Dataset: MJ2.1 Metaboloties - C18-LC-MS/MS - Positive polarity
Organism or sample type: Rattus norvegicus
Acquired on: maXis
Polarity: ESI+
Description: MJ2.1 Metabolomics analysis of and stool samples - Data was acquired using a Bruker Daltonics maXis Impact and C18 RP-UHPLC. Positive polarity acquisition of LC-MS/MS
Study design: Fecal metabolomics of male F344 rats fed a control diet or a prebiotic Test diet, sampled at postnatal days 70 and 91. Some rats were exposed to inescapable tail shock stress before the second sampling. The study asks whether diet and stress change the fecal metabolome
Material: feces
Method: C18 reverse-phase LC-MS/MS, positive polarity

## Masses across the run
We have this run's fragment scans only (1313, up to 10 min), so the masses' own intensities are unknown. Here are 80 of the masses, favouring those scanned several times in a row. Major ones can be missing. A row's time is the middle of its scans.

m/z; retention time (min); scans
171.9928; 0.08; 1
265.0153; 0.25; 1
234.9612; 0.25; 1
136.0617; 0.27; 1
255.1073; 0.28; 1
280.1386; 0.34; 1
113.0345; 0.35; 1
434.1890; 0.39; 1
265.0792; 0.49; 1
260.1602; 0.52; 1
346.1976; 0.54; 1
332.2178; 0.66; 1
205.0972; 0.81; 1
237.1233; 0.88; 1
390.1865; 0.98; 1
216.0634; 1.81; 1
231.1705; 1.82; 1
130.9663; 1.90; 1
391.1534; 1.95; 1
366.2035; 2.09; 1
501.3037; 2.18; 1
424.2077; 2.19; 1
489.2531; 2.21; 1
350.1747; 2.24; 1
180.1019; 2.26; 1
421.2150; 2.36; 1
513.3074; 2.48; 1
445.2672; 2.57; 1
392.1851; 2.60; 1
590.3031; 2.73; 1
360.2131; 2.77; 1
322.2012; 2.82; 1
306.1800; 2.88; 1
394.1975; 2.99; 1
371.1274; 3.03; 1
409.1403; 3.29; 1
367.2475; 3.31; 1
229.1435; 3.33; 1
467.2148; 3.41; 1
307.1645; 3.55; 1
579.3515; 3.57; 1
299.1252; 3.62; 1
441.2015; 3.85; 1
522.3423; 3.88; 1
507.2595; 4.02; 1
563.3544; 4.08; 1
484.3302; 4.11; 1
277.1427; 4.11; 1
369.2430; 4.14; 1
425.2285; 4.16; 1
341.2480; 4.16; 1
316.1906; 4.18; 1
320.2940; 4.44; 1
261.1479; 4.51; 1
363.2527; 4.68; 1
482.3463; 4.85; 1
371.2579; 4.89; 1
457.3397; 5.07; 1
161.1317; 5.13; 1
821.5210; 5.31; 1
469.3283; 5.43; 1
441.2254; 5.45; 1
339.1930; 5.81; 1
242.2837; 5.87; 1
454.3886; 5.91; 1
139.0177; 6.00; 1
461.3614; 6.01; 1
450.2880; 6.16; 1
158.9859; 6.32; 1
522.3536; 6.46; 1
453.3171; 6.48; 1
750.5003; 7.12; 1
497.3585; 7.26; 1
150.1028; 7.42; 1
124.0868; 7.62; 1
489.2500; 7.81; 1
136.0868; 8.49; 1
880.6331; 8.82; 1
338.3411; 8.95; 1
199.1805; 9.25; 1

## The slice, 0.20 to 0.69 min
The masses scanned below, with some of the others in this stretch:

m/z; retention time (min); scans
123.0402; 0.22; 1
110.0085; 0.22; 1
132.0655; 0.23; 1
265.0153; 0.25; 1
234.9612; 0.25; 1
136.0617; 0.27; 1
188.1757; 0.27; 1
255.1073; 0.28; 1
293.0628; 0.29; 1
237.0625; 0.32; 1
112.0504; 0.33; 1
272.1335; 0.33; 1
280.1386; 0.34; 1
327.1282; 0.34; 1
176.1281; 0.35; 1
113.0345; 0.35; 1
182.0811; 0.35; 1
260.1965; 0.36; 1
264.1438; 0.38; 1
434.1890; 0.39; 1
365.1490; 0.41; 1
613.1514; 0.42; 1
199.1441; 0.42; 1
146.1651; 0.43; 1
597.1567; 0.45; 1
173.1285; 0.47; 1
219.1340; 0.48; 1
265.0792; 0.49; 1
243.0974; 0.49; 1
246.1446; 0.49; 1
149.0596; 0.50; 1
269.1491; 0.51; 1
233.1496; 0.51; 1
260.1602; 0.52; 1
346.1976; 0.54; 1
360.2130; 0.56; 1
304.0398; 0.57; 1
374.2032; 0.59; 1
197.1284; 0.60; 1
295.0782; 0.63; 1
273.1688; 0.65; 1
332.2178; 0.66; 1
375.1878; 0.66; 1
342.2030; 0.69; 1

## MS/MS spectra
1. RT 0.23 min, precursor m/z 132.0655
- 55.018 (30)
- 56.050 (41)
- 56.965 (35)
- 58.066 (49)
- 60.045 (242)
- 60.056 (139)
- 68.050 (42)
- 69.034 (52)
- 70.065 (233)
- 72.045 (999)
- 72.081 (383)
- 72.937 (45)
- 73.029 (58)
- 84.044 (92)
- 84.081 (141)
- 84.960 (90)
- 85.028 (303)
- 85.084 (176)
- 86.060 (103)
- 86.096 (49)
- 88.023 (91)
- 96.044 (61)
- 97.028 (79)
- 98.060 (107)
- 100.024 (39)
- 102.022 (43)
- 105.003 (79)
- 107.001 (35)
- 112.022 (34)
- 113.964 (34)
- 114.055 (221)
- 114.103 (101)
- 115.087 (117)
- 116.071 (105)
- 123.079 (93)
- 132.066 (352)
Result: The ion is C5H10NO3+.
Annotated peaks:
56.050 C3H6N+ (C2H4O3 lost)
58.066 C3H8N+ (C2H2O3 lost)
60.045 C2H6NO+ (C3H4O2 lost)
68.050 C4H6N+ (CH2O2 + H2O lost)
69.034 C4H5O+ (CH5NO2 lost)
70.065 C4H8N+ (CH2O3 lost)
72.045 C3H6NO+ (C2H4O2 lost)
73.029 C3H5O2+ (C2H5NO lost)
84.044 C4H6NO+ (CH4O2 lost)
85.028 C4H5O2+ (CH5NO lost)
86.060 C4H8NO+ (CH2O2 lost)
96.044 C5H6NO+ (2 H2O lost)
97.028 C5H5O2+ (H2O + NH3 lost)
114.055 C5H8NO2+ (H2O lost)
132.066 C5H10NO3+ (precursor)

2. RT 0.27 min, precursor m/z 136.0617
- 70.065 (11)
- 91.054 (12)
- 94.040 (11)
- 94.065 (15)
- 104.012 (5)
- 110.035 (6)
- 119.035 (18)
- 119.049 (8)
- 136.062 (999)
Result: Ion formula probably C5H6N5+. This spectrum alone may not be enough to confirm it.

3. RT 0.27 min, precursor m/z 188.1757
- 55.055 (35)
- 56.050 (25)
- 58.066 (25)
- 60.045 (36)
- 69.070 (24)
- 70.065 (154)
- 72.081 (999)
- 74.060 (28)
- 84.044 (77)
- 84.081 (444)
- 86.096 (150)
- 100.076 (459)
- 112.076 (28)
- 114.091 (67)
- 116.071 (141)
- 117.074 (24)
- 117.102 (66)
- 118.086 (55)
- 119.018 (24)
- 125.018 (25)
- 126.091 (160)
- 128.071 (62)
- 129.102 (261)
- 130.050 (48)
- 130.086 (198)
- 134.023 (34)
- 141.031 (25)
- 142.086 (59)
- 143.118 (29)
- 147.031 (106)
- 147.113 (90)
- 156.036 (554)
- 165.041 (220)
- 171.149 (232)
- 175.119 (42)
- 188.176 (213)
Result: [M+H]+ of C9H21N3O; best candidate, uncertain: N1-Acetylspermidine, CC(=O)NCCCNCCCCN.
Annotated peaks:
70.065 C4H8N+
72.081 C4H10N+
84.044 C4H6NO+
84.081 C5H10N+
86.096 C5H12N+
100.076 C5H10NO+ (C4H12N2 lost)
114.091 C6H12NO+ (C3H10N2 lost)
117.102 C5H13N2O+ (C4H9N lost)
129.102 C6H13N2O+ (C3H9N lost)
171.149 C9H19N2O+ (NH3 lost)
188.176 C9H22N3O+ (precursor)
Candidates for C9H21N3O [M+H]+, with the chance of each:
N1-Acetylspermidine, CC(=O)NCCCNCCCCN, p=0.57
N8-Acetylspermidine, CC(=O)NCCCCNCCCN, p=0.05
something else, p=0.38

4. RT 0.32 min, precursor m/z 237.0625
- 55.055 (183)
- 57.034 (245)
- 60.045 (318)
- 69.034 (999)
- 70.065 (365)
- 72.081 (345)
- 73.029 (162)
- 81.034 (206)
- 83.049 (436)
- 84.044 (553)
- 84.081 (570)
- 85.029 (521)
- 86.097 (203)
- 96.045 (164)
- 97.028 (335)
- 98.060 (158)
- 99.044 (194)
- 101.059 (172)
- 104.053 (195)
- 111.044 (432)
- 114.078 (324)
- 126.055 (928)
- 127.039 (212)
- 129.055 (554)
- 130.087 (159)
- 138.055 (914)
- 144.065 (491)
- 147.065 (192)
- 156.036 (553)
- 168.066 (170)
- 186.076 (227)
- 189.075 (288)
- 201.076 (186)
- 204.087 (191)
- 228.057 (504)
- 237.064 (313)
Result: Mass differences fit C2H8NO4P to 96.045. Fragments with one fitting formula: 168.066 C8H10NO3+, 144.065 C6H10NO3+, 138.055 C7H8NO2+, 130.087 C6H12NO2+, 129.055 C6H9O3+, 127.039 C6H7O3+, 126.055 C6H8NO2+, 111.044 C6H7O2+, 101.059 C5H9O2+, 98.060 C5H8NO+, 97.028 C5H5O2+, 96.045 C5H6NO+, 86.097 C5H12N+, 85.029 C4H5O2+, 84.081 C5H10N+, 84.044 C4H6NO+, 83.049 C5H7O+, 81.034 C5H5O+, 73.029 C3H5O2+, 72.081 C4H10N+, 70.065 C4H8N+, 69.034 C4H5O+, 60.045 C2H6NO+, 57.034 C3H5O+, 55.055 C4H7+.

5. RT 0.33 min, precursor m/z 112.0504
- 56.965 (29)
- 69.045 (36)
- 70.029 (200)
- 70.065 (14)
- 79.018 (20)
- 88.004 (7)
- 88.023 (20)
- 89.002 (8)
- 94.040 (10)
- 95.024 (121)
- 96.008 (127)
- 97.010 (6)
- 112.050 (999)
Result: Ion C4H6N3O+, likely [M+H]+ of C4H5N3O; structure open.
Annotated peaks:
69.045 C3H5N2+ (HNCO lost)
70.029 C3H4NO+ (CH2N2 lost)
94.040 C4H4N3+ (H2O lost)
95.024 C4H3N2O+ (NH3 lost)
112.050 C4H6N3O+ (precursor)
Candidates for C4H5N3O [M+H]+, with the chance of each:
Cytosine, N=c1ccnc(O)[nH]1, p=0.38
Isocytosine, Nc1nc(=O)cc[nH]1, p=0.17
1,3-dihydro-1,3,5-triazepin-2-one, O=C1NC=CN=CN1, p=0.06
something else, p=0.39

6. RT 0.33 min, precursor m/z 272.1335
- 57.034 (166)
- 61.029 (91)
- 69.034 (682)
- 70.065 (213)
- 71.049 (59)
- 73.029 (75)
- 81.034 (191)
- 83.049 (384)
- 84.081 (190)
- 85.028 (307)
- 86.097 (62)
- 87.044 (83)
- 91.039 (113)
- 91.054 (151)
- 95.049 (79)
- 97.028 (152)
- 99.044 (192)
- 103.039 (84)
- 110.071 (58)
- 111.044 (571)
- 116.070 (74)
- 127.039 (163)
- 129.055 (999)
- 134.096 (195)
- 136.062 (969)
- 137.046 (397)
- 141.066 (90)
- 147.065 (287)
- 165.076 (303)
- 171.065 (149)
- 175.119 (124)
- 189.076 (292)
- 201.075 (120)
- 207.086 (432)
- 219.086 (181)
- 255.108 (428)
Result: The ion is C9H22NO8+.
Annotated peaks:
57.034 C3H5O+
61.029 C2H5O2+
69.034 C4H5O+
71.049 C4H7O+
73.029 C3H5O2+
81.034 C5H5O+
83.049 C5H7O+
85.028 C4H5O2+
87.044 C4H7O2+
91.039 C3H7O3+
91.054 C7H7+
95.049 C6H7O+
97.028 C5H5O2+
99.044 C5H7O2+
103.039 C4H7O3+
111.044 C6H7O2+
127.039 C6H7O3+
129.055 C6H9O3+
147.065 C6H11O4+
165.076 C6H13O5+
171.065 C8H11O4+
189.076 C8H13O5+
201.075 C9H13O5+
207.086 C8H15O6+
219.086 C9H15O6+ (2 H2O + NH3 lost)
255.108 C9H19O8+ (NH3 lost)

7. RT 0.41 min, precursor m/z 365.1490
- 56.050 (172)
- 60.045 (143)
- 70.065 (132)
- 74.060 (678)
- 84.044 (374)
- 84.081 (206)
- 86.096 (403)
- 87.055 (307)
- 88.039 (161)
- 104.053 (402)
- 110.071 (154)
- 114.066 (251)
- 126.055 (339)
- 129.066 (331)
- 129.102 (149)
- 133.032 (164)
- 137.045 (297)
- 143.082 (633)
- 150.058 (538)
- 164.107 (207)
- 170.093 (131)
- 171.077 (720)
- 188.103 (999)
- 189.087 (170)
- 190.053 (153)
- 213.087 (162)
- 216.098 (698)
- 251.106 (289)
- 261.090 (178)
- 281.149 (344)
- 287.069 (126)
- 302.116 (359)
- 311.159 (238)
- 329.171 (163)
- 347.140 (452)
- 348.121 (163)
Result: Ion C13H25N4O6S+, likely [M+H]+ of C13H24N4O6S; structure open.
Annotated peaks:
56.050 C3H6N+
60.045 C2H6NO+
70.065 C4H8N+
74.060 C3H8NO+
84.044 C4H6NO+
84.081 C5H10N+
86.096 C5H12N+
87.055 C3H7N2O+
88.039 C3H6NO2+
104.053 C4H10NS+
110.071 C5H8N3+
114.066 C4H8N3O+
126.055 C6H8NO2+
129.066 C5H9N2O2+
129.102 C6H13N2O+
133.032 C5H9O2S+
143.082 C6H11N2O2+
150.058 C5H12NO2S+
164.107 C10H14NO+
170.093 C7H12N3O2+
171.077 C7H11N2O3+
188.103 C7H14N3O3+
189.087 C7H13N2O4+
190.053 C7H12NO3S+
213.087 C9H13N2O4+
216.098 C8H14N3O4+
251.106 C9H19N2O4S+
261.090 C10H17N2O4S+
287.069 C11H15N2O5S+
302.116 C12H20N3O4S+ (CH5NO2 lost)
347.140 C13H23N4O5S+ (H2O lost)
348.121 C13H22N3O6S+ (NH3 lost)
Candidates for C13H24N4O6S [M+H]+, with the chance of each:
Asn-Thr-Met, CSCCC(NC(=O)C(NC(=O)C(N)CC(N)=O)C(C)O)C(=O)O, p=0.48
something else, p=0.52

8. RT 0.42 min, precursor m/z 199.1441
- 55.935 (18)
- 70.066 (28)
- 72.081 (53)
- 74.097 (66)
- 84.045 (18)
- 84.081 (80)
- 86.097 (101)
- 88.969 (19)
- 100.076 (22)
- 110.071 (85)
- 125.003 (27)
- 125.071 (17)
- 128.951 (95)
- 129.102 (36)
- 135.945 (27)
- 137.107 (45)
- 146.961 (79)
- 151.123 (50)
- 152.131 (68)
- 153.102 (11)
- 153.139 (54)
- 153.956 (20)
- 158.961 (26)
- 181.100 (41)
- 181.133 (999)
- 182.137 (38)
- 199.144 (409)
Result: The ion is C10H19N2O2+.
Annotated peaks:
72.081 C4H10N+
74.097 C4H12N+
84.081 C5H10N+
86.097 C5H12N+
137.107 C8H13N2+ (C2H6O2 lost)
151.123 C9H15N2+ (CH4O2 lost)
153.139 C9H17N2+ (CH2O2 lost)
181.133 C10H17N2O+ (H2O lost)
199.144 C10H19N2O2+ (precursor)

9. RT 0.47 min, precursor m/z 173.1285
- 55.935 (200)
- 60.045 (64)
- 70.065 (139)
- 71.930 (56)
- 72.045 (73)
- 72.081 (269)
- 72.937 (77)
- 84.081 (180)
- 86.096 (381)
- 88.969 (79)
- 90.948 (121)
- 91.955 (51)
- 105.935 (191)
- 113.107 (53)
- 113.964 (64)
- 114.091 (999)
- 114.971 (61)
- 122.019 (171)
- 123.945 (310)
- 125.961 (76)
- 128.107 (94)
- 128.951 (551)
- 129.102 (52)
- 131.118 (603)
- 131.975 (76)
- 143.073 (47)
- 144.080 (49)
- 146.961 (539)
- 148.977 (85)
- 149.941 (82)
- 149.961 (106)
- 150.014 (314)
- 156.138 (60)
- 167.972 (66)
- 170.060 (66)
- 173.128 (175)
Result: The ion is C8H17N2O2+. Possibly formed in the source.
Annotated peaks:
60.045 C2H6NO+
70.065 C4H8N+
72.045 C3H6NO+
72.081 C4H10N+
84.081 C5H10N+ (C3H7NO2 lost)
86.096 C5H12N+ (C3H5NO2 lost)
113.107 C6H13N2+ (C2H4O2 lost)
114.091 C6H12NO+ (C2H5NO lost)
128.107 C7H14NO+ (CH3NO lost)
129.102 C6H13N2O+ (C2H4O lost)
131.118 C6H15N2O+ (C2H2O lost)
173.128 C8H17N2O2+ (precursor)

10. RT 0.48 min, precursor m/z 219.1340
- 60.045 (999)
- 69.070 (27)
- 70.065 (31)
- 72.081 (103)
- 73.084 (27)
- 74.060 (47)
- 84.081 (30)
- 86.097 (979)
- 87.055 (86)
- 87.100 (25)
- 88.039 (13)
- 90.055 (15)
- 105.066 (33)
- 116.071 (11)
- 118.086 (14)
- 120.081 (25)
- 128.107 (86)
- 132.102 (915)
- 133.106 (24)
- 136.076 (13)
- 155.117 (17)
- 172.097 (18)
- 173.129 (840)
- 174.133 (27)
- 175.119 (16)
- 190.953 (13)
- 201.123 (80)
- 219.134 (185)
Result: Neutral formula C9H18N2O4 ([M+H]+); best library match Serylleucine, SMILES C(=O)(NC(CC(C)C)C(=O)O)C(N)CO. Could also be Ser-Ile (CCC(C)C(NC(=O)C(N)CO)C(=O)O).
Annotated peaks:
60.045 C2H6NO+
69.070 C5H9+
70.065 C4H8N+
72.081 C4H10N+
74.060 C3H8NO+
84.081 C5H10N+
86.097 C5H12N+
87.055 C3H7N2O+
105.066 C3H9N2O2+
128.107 C7H14NO+ (C2H5NO3 lost)
132.102 C6H14NO2+ (C3H5NO2 lost)
155.117 C8H15N2O+ (CH2O2 + H2O lost)
172.097 C8H14NO3+ (CH5NO lost)
173.129 C8H17N2O2+ (CH2O2 lost)
201.123 C9H17N2O3+ (H2O lost)
219.134 C9H19N2O4+ (precursor)

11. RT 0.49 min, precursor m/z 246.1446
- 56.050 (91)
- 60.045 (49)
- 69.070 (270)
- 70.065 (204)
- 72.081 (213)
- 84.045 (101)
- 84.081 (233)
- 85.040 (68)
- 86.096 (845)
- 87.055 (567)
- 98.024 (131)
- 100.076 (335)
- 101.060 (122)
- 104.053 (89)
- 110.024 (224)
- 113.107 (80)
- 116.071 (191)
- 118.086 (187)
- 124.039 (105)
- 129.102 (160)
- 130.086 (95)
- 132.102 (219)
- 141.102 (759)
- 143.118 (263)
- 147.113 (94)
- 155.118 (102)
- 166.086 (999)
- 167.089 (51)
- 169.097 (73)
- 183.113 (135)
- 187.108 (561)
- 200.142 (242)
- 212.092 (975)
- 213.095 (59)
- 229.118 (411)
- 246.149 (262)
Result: Level 3: related to the [M+H]+ ion of aspartylleucine, CC(C)CC(NC(=O)C(N)CC(=O)O)C(=O)O, with +HN -O (-0.9840 Da). 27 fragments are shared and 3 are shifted. Ion C10H20N3O4+, neutral C10H19N3O4. Treat the relationship as a lead only.
Annotated peaks:
56.050 C3H6N+
69.070 C5H9+
70.065 C4H8N+
72.081 C4H10N+
84.045 C4H6NO+
84.081 C5H10N+
85.040 C3H5N2O+
86.096 C5H12N+
87.055 C3H7N2O+
98.024 C4H4NO2+
110.024 C5H4NO2+
113.107 C6H13N2+
116.071 C5H10NO2+
124.039 C6H6NO2+
129.102 C6H13N2O+
132.102 C6H14NO2+
141.102 C7H13N2O+
143.118 C7H15N2O+
155.118 C8H15N2O+ (C2H5NO3 lost)
166.086 C9H12NO2+
169.097 C8H13N2O2+ (C2H7NO2 lost)
183.113 C9H15N2O2+ (CH5NO2 lost)
187.108 C8H15N2O3+ (C2H5NO lost)
229.118 C10H17N2O4+ (NH3 lost)

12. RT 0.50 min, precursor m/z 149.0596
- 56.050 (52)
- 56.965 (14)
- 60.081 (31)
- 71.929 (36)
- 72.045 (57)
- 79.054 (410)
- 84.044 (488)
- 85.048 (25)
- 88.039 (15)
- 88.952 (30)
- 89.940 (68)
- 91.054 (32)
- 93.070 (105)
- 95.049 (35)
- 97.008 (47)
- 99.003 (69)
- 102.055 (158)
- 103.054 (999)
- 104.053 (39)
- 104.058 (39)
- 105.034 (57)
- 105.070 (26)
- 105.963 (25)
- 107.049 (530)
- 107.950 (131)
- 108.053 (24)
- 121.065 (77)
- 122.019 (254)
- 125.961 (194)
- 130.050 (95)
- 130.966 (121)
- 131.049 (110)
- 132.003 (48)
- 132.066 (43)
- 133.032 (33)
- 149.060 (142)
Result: Ion C9H9O2+, likely [M+H]+ of C9H8O2; structure open.
Annotated peaks:
79.054 C6H7+ (C3H2O2 lost)
93.070 C7H9+ (C2O2 lost)
103.054 C8H7+ (CH2O2 lost)
105.034 C7H5O+ (C2H4O lost)
107.049 C7H7O+ (C2H2O lost)
121.065 C8H9O+ (CO lost)
131.049 C9H7O+ (H2O lost)
149.060 C9H9O2+ (precursor)

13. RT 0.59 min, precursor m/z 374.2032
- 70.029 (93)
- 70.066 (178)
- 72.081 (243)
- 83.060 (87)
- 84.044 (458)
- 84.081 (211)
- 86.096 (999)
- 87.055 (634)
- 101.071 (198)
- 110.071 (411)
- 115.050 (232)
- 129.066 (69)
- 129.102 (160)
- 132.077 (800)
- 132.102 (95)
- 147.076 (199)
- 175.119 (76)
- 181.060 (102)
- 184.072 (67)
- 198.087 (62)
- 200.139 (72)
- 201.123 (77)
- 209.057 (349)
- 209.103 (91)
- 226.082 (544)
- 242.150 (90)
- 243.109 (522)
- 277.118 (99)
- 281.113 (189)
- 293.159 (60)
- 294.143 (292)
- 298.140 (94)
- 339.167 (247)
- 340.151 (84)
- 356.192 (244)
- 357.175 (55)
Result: Ion C15H28N5O6+, likely [M+H]+ of C15H27N5O6; structure open.
Annotated peaks:
70.029 C3H4NO+
70.066 C4H8N+
72.081 C4H10N+
83.060 C4H7N2+
84.044 C4H6NO+
84.081 C5H10N+
86.096 C5H12N+
87.055 C3H7N2O+
101.071 C4H9N2O+
110.071 C5H8N3+
115.050 C4H7N2O2+
129.066 C5H9N2O2+
129.102 C6H13N2O+
132.077 C4H10N3O2+
132.102 C6H14NO2+
147.076 C5H11N2O3+
175.119 C6H15N4O2+
181.060 C8H9N2O3+
184.072 C7H10N3O3+
198.087 C8H12N3O3+
200.139 C9H18N3O2+
201.123 C9H17N2O3+
209.103 C9H13N4O2+
226.082 C9H12N3O4+
242.150 C11H20N3O3+
243.109 C9H15N4O4+
277.118 C14H17N2O4+
281.113 C13H17N2O5+
298.140 C13H20N3O5+ (C2H8N2O lost)
339.167 C15H23N4O5+ (H2O + NH3 lost)
356.192 C15H26N5O5+ (H2O lost)
Candidates for C15H27N5O6 [M+H]+, with the chance of each:
Asn-Gln-Ile, CCC(C)C(NC(=O)C(CCC(N)=O)NC(=O)C(N)CC(N)=O)C(=O)O, p=0.09
Asn-Gln-Leu, CC(C)CC(NC(=O)C(CCC(N)=O)NC(=O)C(N)CC(N)=O)C(=O)O, p=0.07
something else, p=0.84

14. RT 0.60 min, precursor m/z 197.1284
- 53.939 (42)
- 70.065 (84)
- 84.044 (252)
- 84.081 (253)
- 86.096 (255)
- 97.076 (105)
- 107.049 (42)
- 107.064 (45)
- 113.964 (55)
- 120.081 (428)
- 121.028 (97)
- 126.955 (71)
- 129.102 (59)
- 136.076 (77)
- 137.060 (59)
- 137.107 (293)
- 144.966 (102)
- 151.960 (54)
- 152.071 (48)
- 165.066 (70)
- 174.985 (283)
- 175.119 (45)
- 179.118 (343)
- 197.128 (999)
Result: The ion is C10H17N2O2+.
Annotated peaks:
70.065 C4H8N+
84.044 C4H6NO+
84.081 C5H10N+
86.096 C5H12N+
97.076 C5H9N2+
107.049 C7H7O+ (C3H10N2O lost)
120.081 C8H10N+ (C2H7NO2 lost)
129.102 C6H13N2O+ (C4H4O lost)
136.076 C8H10NO+ (C2H7NO lost)
137.060 C8H9O2+ (C2H8N2 lost)
137.107 C8H13N2+ (C2H4O2 lost)
152.071 C8H10NO2+ (C2H7N lost)
179.118 C10H15N2O+ (H2O lost)
197.128 C10H17N2O2+ (precursor)

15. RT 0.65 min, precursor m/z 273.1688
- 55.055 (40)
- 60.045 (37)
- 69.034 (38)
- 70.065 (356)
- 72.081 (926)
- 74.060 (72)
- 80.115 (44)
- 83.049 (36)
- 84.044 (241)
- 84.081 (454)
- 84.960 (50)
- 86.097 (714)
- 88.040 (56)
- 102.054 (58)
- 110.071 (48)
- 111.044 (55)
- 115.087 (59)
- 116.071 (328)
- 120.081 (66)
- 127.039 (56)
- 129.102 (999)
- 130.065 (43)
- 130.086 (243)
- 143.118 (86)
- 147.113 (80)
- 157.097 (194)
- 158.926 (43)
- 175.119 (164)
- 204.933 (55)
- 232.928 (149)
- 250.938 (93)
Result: Fragments with one fitting formula: 129.102 C6H13N2O+, 120.081 C8H10N+, 115.087 C5H11N2O+, 111.044 C6H7O2+, 86.097 C5H12N+, 84.081 C5H10N+, 84.044 C4H6NO+, 74.060 C3H8NO+, 72.081 C4H10N+, 70.065 C4H8N+.

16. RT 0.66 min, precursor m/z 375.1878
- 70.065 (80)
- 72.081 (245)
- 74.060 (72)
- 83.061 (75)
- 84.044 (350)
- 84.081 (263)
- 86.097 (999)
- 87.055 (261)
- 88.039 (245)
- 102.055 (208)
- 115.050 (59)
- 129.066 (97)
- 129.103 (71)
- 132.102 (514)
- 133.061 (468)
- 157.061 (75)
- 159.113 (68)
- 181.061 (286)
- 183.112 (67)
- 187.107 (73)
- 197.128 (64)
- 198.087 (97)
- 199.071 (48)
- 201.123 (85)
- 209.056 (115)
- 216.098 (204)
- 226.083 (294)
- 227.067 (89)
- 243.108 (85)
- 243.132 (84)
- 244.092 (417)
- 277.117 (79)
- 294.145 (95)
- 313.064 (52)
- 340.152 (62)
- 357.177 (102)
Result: Ion C15H27N4O7+, likely [M+H]+ of C15H26N4O7; structure open.
Annotated peaks:
70.065 C4H8N+
72.081 C4H10N+
74.060 C3H8NO+
83.061 C4H7N2+
84.044 C4H6NO+
84.081 C5H10N+
86.097 C5H12N+
87.055 C3H7N2O+
88.039 C3H6NO2+
102.055 C4H8NO2+
115.050 C4H7N2O2+
129.066 C5H9N2O2+
129.103 C6H13N2O+
132.102 C6H14NO2+
133.061 C4H9N2O3+
157.061 C6H9N2O3+
159.113 C7H15N2O2+
181.061 C8H9N2O3+
183.112 C9H15N2O2+
187.107 C8H15N2O3+
197.128 C10H17N2O2+
198.087 C8H12N3O3+
199.071 C8H11N2O4+
201.123 C9H17N2O3+
216.098 C8H14N3O4+
226.083 C9H12N3O4+
227.067 C9H11N2O5+
244.092 C9H14N3O5+
294.145 C14H20N3O4+
357.177 C15H25N4O6+ (H2O lost)

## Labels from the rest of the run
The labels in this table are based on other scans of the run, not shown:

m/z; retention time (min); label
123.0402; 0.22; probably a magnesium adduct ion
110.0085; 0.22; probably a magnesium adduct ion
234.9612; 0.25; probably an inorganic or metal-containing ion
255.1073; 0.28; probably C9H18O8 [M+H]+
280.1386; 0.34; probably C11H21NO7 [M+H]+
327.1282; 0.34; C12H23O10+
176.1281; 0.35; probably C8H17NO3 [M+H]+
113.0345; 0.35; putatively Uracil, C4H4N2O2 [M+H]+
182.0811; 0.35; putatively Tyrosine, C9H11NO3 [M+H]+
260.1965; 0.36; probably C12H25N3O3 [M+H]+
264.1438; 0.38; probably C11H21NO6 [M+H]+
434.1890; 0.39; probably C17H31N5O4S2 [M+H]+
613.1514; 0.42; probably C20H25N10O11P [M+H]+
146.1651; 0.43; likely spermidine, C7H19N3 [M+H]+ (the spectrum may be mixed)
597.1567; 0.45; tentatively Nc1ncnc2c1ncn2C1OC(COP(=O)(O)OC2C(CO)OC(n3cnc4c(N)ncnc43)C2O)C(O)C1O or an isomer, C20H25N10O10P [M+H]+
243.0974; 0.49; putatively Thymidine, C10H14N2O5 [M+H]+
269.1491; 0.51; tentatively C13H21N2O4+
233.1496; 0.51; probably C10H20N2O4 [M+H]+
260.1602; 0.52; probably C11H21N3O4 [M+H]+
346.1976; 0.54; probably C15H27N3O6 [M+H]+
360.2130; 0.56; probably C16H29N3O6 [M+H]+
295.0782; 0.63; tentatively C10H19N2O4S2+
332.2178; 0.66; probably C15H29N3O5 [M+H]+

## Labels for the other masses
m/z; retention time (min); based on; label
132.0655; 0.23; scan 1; C5H10NO3+
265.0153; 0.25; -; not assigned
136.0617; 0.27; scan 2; tentatively C5H6N5+
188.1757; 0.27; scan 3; tentatively N1-Acetylspermidine, C9H21N3O [M+H]+
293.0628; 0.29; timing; probably [M+K]+ of the molecule that gives 255.1073 (C9H18O8)
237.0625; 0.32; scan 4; not assigned
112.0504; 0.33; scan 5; probably C4H5N3O [M+H]+
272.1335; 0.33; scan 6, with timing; probably [M+NH4]+ of the molecule that gives 255.1073 (C9H18O8)
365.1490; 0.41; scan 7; probably C13H24N4O6S [M+H]+
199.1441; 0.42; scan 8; C10H19N2O2+
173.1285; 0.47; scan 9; C8H17N2O2+
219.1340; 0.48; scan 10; putatively Serylleucine or an isomer, C9H18N2O4 [M+H]+
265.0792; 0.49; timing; probably [M+Na]+ of the molecule that gives 243.0974 (putatively Thymidine)
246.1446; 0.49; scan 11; probably C10H19N3O4 [M+H]+
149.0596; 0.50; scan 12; probably C9H8O2 [M+H]+
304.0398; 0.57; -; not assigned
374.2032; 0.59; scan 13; probably C15H27N5O6 [M+H]+
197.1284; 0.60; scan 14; C10H17N2O2+
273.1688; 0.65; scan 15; not assigned
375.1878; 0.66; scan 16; probably C15H26N4O7 [M+H]+
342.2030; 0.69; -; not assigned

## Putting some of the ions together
- At 0.28 min, 3 masses probably come from one molecule, C9H18O8: 255.1073 [M+H]+, 272.1335 [M+NH4]+ and 293.0628 [M+K]+.
- At 0.49 min, 2 masses probably come from one molecule, putatively Thymidine (C10H14N2O5): 243.0974 [M+H]+ and 265.0792 [M+Na]+.